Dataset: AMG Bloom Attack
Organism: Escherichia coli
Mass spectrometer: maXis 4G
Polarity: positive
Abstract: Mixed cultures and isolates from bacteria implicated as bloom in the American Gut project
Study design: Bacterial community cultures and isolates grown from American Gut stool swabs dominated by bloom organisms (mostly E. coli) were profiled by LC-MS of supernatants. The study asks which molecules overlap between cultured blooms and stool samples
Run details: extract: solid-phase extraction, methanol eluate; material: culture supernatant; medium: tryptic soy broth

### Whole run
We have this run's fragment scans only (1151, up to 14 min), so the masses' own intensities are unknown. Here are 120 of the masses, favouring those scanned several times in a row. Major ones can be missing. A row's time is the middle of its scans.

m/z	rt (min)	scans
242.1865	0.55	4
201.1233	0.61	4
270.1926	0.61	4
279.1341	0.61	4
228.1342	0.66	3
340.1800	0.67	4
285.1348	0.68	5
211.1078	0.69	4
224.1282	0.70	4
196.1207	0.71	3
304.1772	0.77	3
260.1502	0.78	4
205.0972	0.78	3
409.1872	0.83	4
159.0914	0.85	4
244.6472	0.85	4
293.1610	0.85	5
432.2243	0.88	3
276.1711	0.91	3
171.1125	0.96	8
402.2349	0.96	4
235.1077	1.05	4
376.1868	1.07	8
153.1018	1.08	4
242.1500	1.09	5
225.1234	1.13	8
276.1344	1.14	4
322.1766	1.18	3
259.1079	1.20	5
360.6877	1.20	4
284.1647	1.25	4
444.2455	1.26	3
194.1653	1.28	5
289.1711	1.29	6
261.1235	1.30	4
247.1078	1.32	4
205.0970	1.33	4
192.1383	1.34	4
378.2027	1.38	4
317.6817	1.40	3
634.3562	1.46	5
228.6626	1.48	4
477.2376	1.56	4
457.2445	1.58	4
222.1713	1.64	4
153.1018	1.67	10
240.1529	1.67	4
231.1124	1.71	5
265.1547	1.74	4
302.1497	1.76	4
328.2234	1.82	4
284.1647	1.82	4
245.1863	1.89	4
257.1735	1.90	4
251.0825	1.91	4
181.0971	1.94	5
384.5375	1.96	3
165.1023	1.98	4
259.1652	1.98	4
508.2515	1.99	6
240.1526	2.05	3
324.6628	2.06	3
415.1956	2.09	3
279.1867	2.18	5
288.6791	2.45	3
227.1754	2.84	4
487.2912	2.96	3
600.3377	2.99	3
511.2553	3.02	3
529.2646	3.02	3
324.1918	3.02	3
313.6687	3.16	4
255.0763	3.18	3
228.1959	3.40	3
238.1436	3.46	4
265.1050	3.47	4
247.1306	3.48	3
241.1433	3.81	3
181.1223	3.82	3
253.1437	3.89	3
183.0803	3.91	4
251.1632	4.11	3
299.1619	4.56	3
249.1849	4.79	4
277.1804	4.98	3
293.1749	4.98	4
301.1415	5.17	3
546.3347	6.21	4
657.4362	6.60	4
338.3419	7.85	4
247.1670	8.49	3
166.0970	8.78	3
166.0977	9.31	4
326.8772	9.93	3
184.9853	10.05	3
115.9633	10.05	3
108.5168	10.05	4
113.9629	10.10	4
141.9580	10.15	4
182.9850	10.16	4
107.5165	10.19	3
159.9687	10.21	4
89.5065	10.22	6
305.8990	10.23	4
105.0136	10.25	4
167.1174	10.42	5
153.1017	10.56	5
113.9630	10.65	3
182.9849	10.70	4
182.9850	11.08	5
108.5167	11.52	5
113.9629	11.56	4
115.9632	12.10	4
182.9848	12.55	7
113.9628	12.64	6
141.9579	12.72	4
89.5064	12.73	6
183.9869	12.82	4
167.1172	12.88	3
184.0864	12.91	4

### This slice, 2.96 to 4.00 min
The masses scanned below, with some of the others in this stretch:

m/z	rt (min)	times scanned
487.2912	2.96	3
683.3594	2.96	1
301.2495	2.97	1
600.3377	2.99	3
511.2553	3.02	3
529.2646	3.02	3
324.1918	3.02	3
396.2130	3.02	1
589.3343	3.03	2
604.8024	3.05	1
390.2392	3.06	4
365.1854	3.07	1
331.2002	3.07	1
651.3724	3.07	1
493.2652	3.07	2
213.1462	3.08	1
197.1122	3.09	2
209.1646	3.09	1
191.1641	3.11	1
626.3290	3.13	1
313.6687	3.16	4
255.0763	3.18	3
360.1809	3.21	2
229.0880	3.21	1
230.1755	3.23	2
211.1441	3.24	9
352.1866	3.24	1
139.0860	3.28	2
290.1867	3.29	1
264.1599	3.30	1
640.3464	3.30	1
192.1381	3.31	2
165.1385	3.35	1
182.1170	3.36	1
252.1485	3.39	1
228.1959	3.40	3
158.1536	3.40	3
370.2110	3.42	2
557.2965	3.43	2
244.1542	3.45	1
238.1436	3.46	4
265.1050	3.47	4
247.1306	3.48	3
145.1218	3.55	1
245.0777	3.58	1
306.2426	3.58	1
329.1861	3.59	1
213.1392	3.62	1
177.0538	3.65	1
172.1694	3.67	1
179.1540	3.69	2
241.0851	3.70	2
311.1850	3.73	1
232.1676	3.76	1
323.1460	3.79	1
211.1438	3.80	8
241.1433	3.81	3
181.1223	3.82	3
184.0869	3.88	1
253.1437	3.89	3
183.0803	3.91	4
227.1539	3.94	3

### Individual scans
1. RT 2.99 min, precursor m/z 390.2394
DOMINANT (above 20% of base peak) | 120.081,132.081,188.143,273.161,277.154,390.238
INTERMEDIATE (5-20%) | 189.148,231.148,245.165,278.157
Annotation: Ion formula probably C21H32N3O4+.
Peak formulas, by exact mass: 120.081 C8H10N+ | 132.081 C9H10N+ | 188.143 C13H18N+ | 231.148 C14H19N2O+ | 245.165 C15H21N2O+ | 273.161 C16H21N2O2+ | 277.154 C15H21N2O3+ | 390.238 C21H32N3O4+ (precursor)

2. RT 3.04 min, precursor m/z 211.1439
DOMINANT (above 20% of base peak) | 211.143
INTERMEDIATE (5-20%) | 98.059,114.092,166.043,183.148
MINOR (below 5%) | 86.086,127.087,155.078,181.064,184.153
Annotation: [M+H]+ of C11H18N2O2; a weak lead is Cyclo(proline-leucine), CC(C)CC1NC(=O)C2CCCN2C1=O or something close to it.

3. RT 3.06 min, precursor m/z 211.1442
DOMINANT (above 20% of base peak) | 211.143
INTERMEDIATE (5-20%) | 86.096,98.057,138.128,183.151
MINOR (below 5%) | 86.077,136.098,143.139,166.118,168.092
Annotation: Ion formula probably C11H19N2O2+.

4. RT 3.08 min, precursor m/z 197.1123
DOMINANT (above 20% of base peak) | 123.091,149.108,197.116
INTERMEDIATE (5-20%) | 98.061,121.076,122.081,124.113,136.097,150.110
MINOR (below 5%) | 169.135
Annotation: Neutral losses: CH4S to 149.108, C2H5NO2 to 122.081. Fragments with one fitting formula: 124.113 C8H14N+.

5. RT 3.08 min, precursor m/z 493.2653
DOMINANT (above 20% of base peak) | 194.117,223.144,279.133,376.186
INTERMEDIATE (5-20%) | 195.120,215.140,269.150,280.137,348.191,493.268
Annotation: C24H37N4O7+; most likely C24H36N4O7 as [M+H]+. No structure assigned.
Peak formulas, by exact mass: 194.117 C11H16NO2+ | 215.140 C10H19N2O3+ | 223.144 C12H19N2O2+ | 269.150 C13H21N2O4+ | 279.133 C14H19N2O4+ | 348.191 C18H26N3O4+ | 376.186 C19H26N3O5+ | 493.268 C24H37N4O7+ (precursor)

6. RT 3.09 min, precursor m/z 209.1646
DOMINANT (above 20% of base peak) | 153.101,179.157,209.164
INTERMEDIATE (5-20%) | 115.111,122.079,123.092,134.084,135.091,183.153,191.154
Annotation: C12H21N2O+; most likely C12H20N2O as [M+H]+. No structure assigned.
Peak formulas, by exact mass: 115.111 C7H15O+ (loss of C5H6N2) | 123.092 C7H11N2+ (loss of C5H10O) | 135.091 C8H11N2+ (loss of C4H10O) | 153.101 C8H13N2O+ (loss of C4H8) | 191.154 C12H19N2+ (loss of H2O) | 209.164 C12H21N2O+ (precursor)
Chance of each structure for C12H20N2O [M+H]+: 9% [4-[butyl(methyl)amino]-6-methyl-3-pyridinyl]methanol, CCCCN(C)c1cc(C)ncc1CO | 9% Cc1cc(N(C)CC(C)C)c(CO)cn1 | 82% something else

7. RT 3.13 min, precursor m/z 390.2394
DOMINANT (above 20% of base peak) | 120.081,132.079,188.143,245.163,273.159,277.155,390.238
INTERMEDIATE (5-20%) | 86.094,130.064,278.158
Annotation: Ion formula probably C21H32N3O4+.
Peak formulas, by exact mass: 120.081 C8H10N+ | 130.064 C9H8N+ | 132.079 C9H10N+ | 188.143 C13H18N+ | 245.163 C15H21N2O+ | 273.159 C16H21N2O2+ | 277.155 C15H21N2O3+ | 390.238 C21H32N3O4+ (precursor)

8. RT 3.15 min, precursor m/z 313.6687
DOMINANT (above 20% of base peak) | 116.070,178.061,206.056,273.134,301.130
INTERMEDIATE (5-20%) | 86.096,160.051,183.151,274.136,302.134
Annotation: Fragments with one fitting formula: 86.096 C5H12N+. Commonly read as 86.096 (leucine or isoleucine immonium), though other structures fit.

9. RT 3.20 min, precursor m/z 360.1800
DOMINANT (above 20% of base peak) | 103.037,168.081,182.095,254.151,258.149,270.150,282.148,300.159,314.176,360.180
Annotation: Ion formula probably C20H26NO5+. This scan alone may not settle the call.
Peak formulas, by exact mass: 168.081 C12H10N+ | 182.095 C13H12N+ | 258.149 C16H20NO2+ | 270.150 C17H20NO2+ (loss of C3H6O3) | 282.148 C18H20NO2+ (loss of C2H6O3) | 300.159 C18H22NO3+ (loss of C2H4O2) | 314.176 C19H24NO3+ (loss of CH2O2)

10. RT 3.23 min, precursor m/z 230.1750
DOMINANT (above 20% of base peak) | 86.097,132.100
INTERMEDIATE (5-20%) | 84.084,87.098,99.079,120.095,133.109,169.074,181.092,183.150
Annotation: C12H24NO3+; most likely C12H23NO3 as [M+H]+. No structure assigned. Class: Carboxylic acids and derivatives. This scan alone may not settle the call.
Peak formulas, by exact mass: 86.097 C5H12N+ | 99.079 C6H11O+ | 132.100 C6H14NO2+ (loss of C6H10O)

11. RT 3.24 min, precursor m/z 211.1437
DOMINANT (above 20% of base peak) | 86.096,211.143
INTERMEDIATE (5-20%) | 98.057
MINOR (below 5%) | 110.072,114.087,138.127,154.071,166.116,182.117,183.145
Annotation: Ion formula probably C11H19N2O2+. Class: Carboxylic acids and derivatives.
Peak formulas, by exact mass: 86.096 C5H12N+ | 138.127 C9H16N+ (loss of C2H3NO2) | 182.117 C10H16NO2+ (loss of CH3N) | 211.143 C11H19N2O2+ (precursor)

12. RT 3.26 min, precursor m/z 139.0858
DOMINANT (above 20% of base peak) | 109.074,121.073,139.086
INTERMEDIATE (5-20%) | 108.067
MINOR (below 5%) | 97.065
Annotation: Ion formula probably C7H11N2O+.

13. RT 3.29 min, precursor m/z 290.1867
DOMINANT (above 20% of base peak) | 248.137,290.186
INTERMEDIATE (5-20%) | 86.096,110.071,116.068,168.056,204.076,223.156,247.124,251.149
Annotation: Ion formula probably C16H24N3O2+. This scan alone may not settle the call.
Peak formulas, by exact mass: 86.096 C5H12N+ | 110.071 C5H8N3+ | 204.076 C10H10N3O2+ (loss of C6H14) | 248.137 C13H18N3O2+ (loss of C3H6) | 290.186 C16H24N3O2+ (precursor)

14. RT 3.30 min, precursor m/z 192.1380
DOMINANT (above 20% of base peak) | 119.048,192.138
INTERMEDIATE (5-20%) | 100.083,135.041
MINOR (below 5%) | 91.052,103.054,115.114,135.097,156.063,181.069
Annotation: The ion is C12H18NO+. Class: Benzene and substituted derivatives. This scan alone may not settle the call.
Peak formulas, by exact mass: 91.052 C7H7+ | 103.054 C8H7+ (loss of C4H11NO) | 119.048 C8H7O+ (loss of C4H11N) | 192.138 C12H18NO+ (precursor)

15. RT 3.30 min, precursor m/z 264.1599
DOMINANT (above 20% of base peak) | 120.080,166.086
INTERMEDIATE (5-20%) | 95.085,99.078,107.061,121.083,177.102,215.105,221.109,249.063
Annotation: [M+H]+ of C15H21NO3; a weak lead is Phe-C6:0, CCCCCC(=O)NC(Cc1ccccc1)C(=O)O or something close to it. This scan alone may not settle the call.
Peak formulas, by exact mass: 95.085 C7H11+ | 120.080 C8H10N+ | 166.086 C9H12NO2+ (loss of C6H10O) | 215.105 C14H15O2+
Chance of each structure for C15H21NO3 [M+H]+: 38% Phe-C6:0, CCCCCC(=O)NC(Cc1ccccc1)C(=O)O | 16% 2-(4-methylpentanoylamino)-3-phenylpropanoic acid, CC(C)CCC(=O)NC(Cc1ccccc1)C(=O)O | 46% something else

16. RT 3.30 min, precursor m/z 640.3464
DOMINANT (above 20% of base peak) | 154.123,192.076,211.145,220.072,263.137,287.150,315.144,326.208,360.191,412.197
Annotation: C32H46N7O7+; most likely C32H45N7O7 as [M+H]+. No structure assigned. Class: Carboxylic acids and derivatives.
Peak formulas, by exact mass: 154.123 C9H16NO+ | 192.076 C9H10N3O2+ | 211.145 C11H19N2O2+ | 220.072 C10H10N3O3+ | 263.137 C14H19N2O3+

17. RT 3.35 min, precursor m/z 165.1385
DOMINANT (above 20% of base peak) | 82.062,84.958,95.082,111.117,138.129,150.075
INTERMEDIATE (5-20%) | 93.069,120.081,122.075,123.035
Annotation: The ion is C10H17N2+. This scan alone may not settle the call. Some main peaks are unassigned, so the spectrum may be mixed.

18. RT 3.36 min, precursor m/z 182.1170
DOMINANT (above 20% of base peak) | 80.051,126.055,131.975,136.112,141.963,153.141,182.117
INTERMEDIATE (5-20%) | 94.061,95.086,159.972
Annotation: C10H16NO2+; most likely C10H15NO2 as [M+H]+. No structure assigned.

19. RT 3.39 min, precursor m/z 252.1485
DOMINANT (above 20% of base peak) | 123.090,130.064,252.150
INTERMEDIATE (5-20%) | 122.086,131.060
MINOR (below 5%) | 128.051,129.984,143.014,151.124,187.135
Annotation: C16H18N3+; most likely C16H17N3 as [M+H]+. No structure assigned. Class: Indoles and derivatives.
Peak formulas, by exact mass: 123.090 C7H11N2+ | 130.064 C9H8N+ | 131.060 C8H7N2+ | 252.150 C16H18N3+ (precursor)

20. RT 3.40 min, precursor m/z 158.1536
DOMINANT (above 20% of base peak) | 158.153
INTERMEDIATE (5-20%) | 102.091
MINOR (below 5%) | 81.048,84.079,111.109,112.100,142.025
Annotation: C9H20NO+; most likely C9H19NO as [M+H]+. No structure assigned.
Peak formulas, by exact mass: 84.079 C5H10N+ (loss of C4H10O) | 102.091 C5H12NO+ (loss of C4H8) | 158.153 C9H20NO+ (precursor)

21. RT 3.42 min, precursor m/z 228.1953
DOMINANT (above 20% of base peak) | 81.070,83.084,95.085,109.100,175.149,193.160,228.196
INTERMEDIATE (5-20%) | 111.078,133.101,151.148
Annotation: The ion is C13H26NO2+.
Peak formulas, by exact mass: 81.070 C6H9+ | 83.084 C6H11+ | 95.085 C7H11+ | 109.100 C8H13+ | 133.101 C10H13+ | 151.148 C11H19+ (loss of C2H7NO2) | 175.149 C13H19+ (loss of 2 H2O + NH3) | 193.160 C13H21O+ (loss of H2O + NH3) | 228.196 C13H26NO2+ (precursor)

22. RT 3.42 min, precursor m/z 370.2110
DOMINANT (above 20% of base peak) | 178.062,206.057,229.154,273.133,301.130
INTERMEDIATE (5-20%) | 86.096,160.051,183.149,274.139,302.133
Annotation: Ion formula probably C21H28N3O3+. Another ion of the same compound would help confirm this.
Peak formulas, by exact mass: 86.096 C5H12N+ | 160.051 C8H6N3O+ | 178.062 C8H8N3O2+ | 183.149 C10H19N2O+ | 206.057 C9H8N3O3+ | 229.154 C11H21N2O3+

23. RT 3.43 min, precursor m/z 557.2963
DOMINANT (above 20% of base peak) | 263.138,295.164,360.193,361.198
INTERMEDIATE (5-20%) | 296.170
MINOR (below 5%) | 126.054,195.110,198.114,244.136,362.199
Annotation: C29H41N4O7+; most likely C29H40N4O7 as [M+H]+. No structure assigned.
Peak formulas, by exact mass: 126.054 C6H8NO2+ | 263.138 C14H19N2O3+ | 295.164 C15H23N2O4+

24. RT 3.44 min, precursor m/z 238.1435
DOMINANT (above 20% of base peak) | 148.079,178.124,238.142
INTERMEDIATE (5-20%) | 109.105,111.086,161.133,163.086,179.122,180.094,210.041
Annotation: The ion is C13H20NO3+. This scan alone may not settle the call. Some main peaks are unassigned, so the spectrum may be mixed.

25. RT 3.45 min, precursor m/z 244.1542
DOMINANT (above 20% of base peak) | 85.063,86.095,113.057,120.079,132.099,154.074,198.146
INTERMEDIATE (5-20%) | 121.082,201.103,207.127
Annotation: Ion formula probably C12H22NO4+. Some main peaks are unassigned, so the spectrum may be mixed.

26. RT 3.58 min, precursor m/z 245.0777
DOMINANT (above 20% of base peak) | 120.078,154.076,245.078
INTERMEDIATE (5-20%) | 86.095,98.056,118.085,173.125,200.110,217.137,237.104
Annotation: Fragments with one fitting formula: 118.085 C5H12NO2+, 86.095 C5H12N+. Commonly read as 86.095 (leucine or isoleucine immonium), though other structures fit.

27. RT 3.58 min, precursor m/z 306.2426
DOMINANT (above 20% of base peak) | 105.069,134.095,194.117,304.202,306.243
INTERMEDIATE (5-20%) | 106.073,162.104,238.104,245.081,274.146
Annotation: The ion is C19H32NO2+. This scan alone may not settle the call.
Peak formulas, by exact mass: 105.069 C8H9+ | 134.095 C9H12N+ | 194.117 C11H16NO2+ | 306.243 C19H32NO2+ (precursor)

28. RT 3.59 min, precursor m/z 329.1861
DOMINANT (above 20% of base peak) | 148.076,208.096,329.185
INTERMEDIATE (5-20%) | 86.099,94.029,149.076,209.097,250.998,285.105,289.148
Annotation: C19H25N2O3+; most likely C19H24N2O3 as [M+H]+. No structure assigned. This scan alone may not settle the call.
Peak formulas, by exact mass: 94.029 C5H4NO+ | 148.076 C9H10NO+ | 208.096 C11H14NO3+ | 329.185 C19H25N2O3+ (precursor)

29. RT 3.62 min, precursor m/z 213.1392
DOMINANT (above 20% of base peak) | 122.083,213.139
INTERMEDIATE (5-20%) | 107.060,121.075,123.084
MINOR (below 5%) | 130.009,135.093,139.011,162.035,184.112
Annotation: C14H17N2+; most likely C14H16N2 as [M+H]+. No structure assigned.
Peak formulas, by exact mass: 107.060 C6H7N2+ | 121.075 C7H9N2+ (loss of C7H8) | 184.112 C13H14N+ (loss of CH3N) | 213.139 C14H17N2+ (precursor)

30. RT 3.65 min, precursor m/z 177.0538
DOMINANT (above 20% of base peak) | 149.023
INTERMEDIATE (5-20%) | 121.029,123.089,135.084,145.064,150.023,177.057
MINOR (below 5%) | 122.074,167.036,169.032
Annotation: [M+H-H2O]+ of C10H10O4; best candidate, uncertain: Monoethyl phthalate, CCOC(=O)c1ccccc1C(=O)O.
Peak formulas, by exact mass: 121.029 C7H5O2+ (loss of C3H4O) | 149.023 C8H5O3+ (loss of C2H4)
Chance of each structure for C10H10O4 [M+H-H2O]+: 50% Monoethyl phthalate, CCOC(=O)c1ccccc1C(=O)O | 50% something else

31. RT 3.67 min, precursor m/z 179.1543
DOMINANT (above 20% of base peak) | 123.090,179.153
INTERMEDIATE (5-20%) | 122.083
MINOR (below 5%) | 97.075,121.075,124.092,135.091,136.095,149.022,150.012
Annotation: C11H19N2+; most likely C11H18N2 as [M+H]+. No structure assigned. This scan alone may not settle the call.
Peak formulas, by exact mass: 97.075 C5H9N2+ (loss of C6H10) | 121.075 C7H9N2+ (loss of C4H10) | 123.090 C7H11N2+ (loss of C4H8) | 135.091 C8H11N2+ (loss of C3H8) | 179.153 C11H19N2+ (precursor)
Chance of each structure for C11H18N2 [M+H]+: 13% Cc1cnc(C)c(CCC(C)C)n1 | 5% 2,5-Dimethyl-3-(2-methylbutyl)pyrazine, CCC(C)Cc1nc(C)cnc1C | 4% 3,5-dimethyl-2-(3-methylbutyl)pyrazine, Cc1cnc(CCC(C)C)c(C)n1 | 4% 2,3-dimethyl-5-(2-methylbutyl)pyrazine, CCC(C)Cc1cnc(C)c(C)n1 | 3% 5-Isopentyl-2,3-dimethylpyrazine, Cc1ncc(CCC(C)C)nc1C | 71% something else

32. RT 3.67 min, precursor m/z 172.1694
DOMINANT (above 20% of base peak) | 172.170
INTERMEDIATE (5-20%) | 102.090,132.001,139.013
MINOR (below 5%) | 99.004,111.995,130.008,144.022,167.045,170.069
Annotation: Ion formula probably C10H22NO+.

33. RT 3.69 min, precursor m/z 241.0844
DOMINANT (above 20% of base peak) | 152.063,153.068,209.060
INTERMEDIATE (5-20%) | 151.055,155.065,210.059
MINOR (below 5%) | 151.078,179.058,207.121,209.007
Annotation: C15H13O3+; most likely C15H12O3 as [M+H]+. No structure assigned. This scan alone may not settle the call.
Peak formulas, by exact mass: 151.055 C12H7+ (loss of C3H6O3) | 153.068 C12H9+ (loss of C3H4O3) | 209.060 C14H9O2+ (loss of CH4O)
Chance of each structure for C15H12O3 [M+H]+: 31% Methyl 2-benzoylbenzoate, COC(=O)c1ccccc1C(=O)c1ccccc1 | 7% methyl 2H-benzo[f]isochromene-7-carboxylate, COC(=O)c1cccc2c3c(ccc12)=COCC=3 | 62% something else

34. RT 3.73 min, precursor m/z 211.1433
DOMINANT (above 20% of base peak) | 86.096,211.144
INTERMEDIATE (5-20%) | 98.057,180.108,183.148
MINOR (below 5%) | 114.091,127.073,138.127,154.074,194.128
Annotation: Ion formula probably C11H19N2O2+. Class: Carboxylic acids and derivatives.
Peak formulas, by exact mass: 86.096 C5H12N+ | 114.091 C6H12NO+ (loss of C5H7NO) | 127.073 C7H11O2+ (loss of C4H8N2) | 138.127 C9H16N+ (loss of C2H3NO2) | 183.148 C10H19N2O+ (loss of CO) | 211.144 C11H19N2O2+ (precursor)
Chance of each structure for C11H18N2O2 [M+H]+: 34% Cyclo(proline-leucine), CC(C)CC1NC(=O)C2CCCN2C1=O | 66% something else

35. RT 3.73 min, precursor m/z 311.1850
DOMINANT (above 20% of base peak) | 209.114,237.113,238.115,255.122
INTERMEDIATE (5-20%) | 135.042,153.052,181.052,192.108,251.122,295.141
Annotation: C17H27O5+; most likely C17H26O5 as [M+H]+. No structure assigned. This scan alone may not settle the call.
Peak formulas, by exact mass: 135.042 C8H7O2+ | 237.113 C13H17O4+ (loss of C4H10O) | 255.122 C13H19O5+ (loss of C4H8)

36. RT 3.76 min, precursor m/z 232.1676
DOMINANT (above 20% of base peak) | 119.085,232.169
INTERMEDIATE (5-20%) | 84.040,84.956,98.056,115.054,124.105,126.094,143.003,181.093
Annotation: Ion formula probably C15H22NO+. This scan alone may not settle the call.

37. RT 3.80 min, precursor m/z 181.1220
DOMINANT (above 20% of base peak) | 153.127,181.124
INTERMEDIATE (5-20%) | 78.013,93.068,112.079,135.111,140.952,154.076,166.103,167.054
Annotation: Ion formula probably C11H17O2+.

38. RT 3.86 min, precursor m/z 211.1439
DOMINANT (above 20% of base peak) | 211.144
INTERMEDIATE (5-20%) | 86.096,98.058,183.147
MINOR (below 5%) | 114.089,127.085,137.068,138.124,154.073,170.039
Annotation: [M+H]+ of C11H18N2O2; a weak lead is Cyclo(proline-leucine), CC(C)CC1NC(=O)C2CCCN2C1=O or something close to it. Class: Carboxylic acids and derivatives.
Peak formulas, by exact mass: 86.096 C5H12N+ | 98.058 C5H8NO+ | 127.085 C6H11N2O+ (loss of C5H8O) | 183.147 C10H19N2O+ (loss of CO) | 211.144 C11H19N2O2+ (precursor)

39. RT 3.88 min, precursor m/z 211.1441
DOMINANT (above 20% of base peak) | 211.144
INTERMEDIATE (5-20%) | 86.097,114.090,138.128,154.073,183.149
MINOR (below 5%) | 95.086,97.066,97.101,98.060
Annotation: [M+H]+ of C11H18N2O2; a weak lead is Cyclo(proline-leucine), CC(C)CC1NC(=O)C2CCCN2C1=O or something close to it. Class: Carboxylic acids and derivatives.
Peak formulas, by exact mass: 86.097 C5H12N+ | 95.086 C7H11+ | 97.101 C7H13+ | 98.060 C5H8NO+ | 114.090 C6H12NO+ (loss of C5H7NO) | 138.128 C9H16N+ (loss of C2H3NO2) | 183.149 C10H19N2O+ (loss of CO) | 211.144 C11H19N2O2+ (precursor)

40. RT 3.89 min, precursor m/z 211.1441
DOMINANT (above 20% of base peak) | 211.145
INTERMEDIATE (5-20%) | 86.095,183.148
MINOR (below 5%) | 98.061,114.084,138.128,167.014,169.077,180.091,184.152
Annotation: Ion formula probably C11H19N2O2+.

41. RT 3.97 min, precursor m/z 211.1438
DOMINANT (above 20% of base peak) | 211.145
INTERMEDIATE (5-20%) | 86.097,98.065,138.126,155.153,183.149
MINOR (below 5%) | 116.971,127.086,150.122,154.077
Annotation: [M+H]+ of C11H18N2O2; a weak lead is Cyclo(proline-leucine), CC(C)CC1NC(=O)C2CCCN2C1=O or something close to it.

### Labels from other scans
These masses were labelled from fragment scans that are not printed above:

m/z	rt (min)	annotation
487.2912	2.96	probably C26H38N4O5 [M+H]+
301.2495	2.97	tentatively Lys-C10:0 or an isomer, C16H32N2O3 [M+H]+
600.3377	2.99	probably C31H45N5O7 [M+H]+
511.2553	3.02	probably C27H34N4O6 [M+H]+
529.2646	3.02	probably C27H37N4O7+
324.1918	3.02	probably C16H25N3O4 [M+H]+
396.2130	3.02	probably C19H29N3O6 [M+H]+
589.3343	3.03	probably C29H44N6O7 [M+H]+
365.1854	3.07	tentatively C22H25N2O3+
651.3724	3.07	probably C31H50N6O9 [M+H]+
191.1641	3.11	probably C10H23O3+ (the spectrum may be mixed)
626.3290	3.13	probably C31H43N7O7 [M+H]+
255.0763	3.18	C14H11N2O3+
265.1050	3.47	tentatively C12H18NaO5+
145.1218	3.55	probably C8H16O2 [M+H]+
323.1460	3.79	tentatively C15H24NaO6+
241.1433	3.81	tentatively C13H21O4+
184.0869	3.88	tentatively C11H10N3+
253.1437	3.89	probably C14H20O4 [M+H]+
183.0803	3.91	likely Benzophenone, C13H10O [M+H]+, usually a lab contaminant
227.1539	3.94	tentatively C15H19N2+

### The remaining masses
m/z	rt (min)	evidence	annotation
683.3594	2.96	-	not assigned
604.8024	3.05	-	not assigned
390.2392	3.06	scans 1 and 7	tentatively C21H32N3O4+
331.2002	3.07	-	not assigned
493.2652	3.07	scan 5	probably C24H36N4O7 [M+H]+
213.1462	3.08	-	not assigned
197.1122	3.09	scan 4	not assigned
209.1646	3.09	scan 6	probably C12H20N2O [M+H]+
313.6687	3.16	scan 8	not assigned
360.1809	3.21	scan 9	tentatively C20H26NO5+
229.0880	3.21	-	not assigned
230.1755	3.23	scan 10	probably C12H23NO3 [M+H]+
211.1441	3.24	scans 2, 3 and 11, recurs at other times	tentatively Cyclo(proline-leucine) or an isomer, C11H18N2O2 [M+H]+ (perhaps background, or a peak's tail)
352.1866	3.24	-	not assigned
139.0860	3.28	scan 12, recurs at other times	tentatively C7H11N2O+ (perhaps background, or a peak's tail)
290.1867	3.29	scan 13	tentatively C16H24N3O2+
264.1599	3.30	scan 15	tentatively Phe-C6:0 or an isomer, C15H21NO3 [M+H]+
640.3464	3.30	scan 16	probably C32H45N7O7 [M+H]+
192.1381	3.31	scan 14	probably C12H18NO+
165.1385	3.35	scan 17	probably C10H17N2+ (the spectrum may be mixed)
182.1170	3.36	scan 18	probably C10H15NO2 [M+H]+
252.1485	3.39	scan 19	probably C16H17N3 [M+H]+
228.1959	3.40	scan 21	C13H26NO2+
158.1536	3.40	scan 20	probably C9H19NO [M+H]+
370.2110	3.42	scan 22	tentatively C21H28N3O3+
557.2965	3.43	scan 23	probably C29H40N4O7 [M+H]+
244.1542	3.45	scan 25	tentatively C12H22NO4+ (the spectrum may be mixed)
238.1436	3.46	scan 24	probably C13H20NO3+ (the spectrum may be mixed)
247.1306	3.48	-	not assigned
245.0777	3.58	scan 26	not assigned
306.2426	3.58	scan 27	probably C19H32NO2+
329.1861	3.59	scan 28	probably C19H24N2O3 [M+H]+
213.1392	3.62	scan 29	probably C14H16N2 [M+H]+
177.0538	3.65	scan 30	tentatively Monoethyl phthalate, C10H10O4 [M+H-H2O]+, usually a lab contaminant
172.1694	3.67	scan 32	tentatively C10H22NO+
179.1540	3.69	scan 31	probably C11H18N2 [M+H]+
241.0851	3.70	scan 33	probably C15H12O3 [M+H]+
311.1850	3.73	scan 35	probably C17H26O5 [M+H]+
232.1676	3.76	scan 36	tentatively C15H22NO+
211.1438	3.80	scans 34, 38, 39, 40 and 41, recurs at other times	tentatively Cyclo(proline-leucine) or an isomer, C11H18N2O2 [M+H]+ (perhaps background, or a peak's tail)
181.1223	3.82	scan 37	tentatively C11H17O2+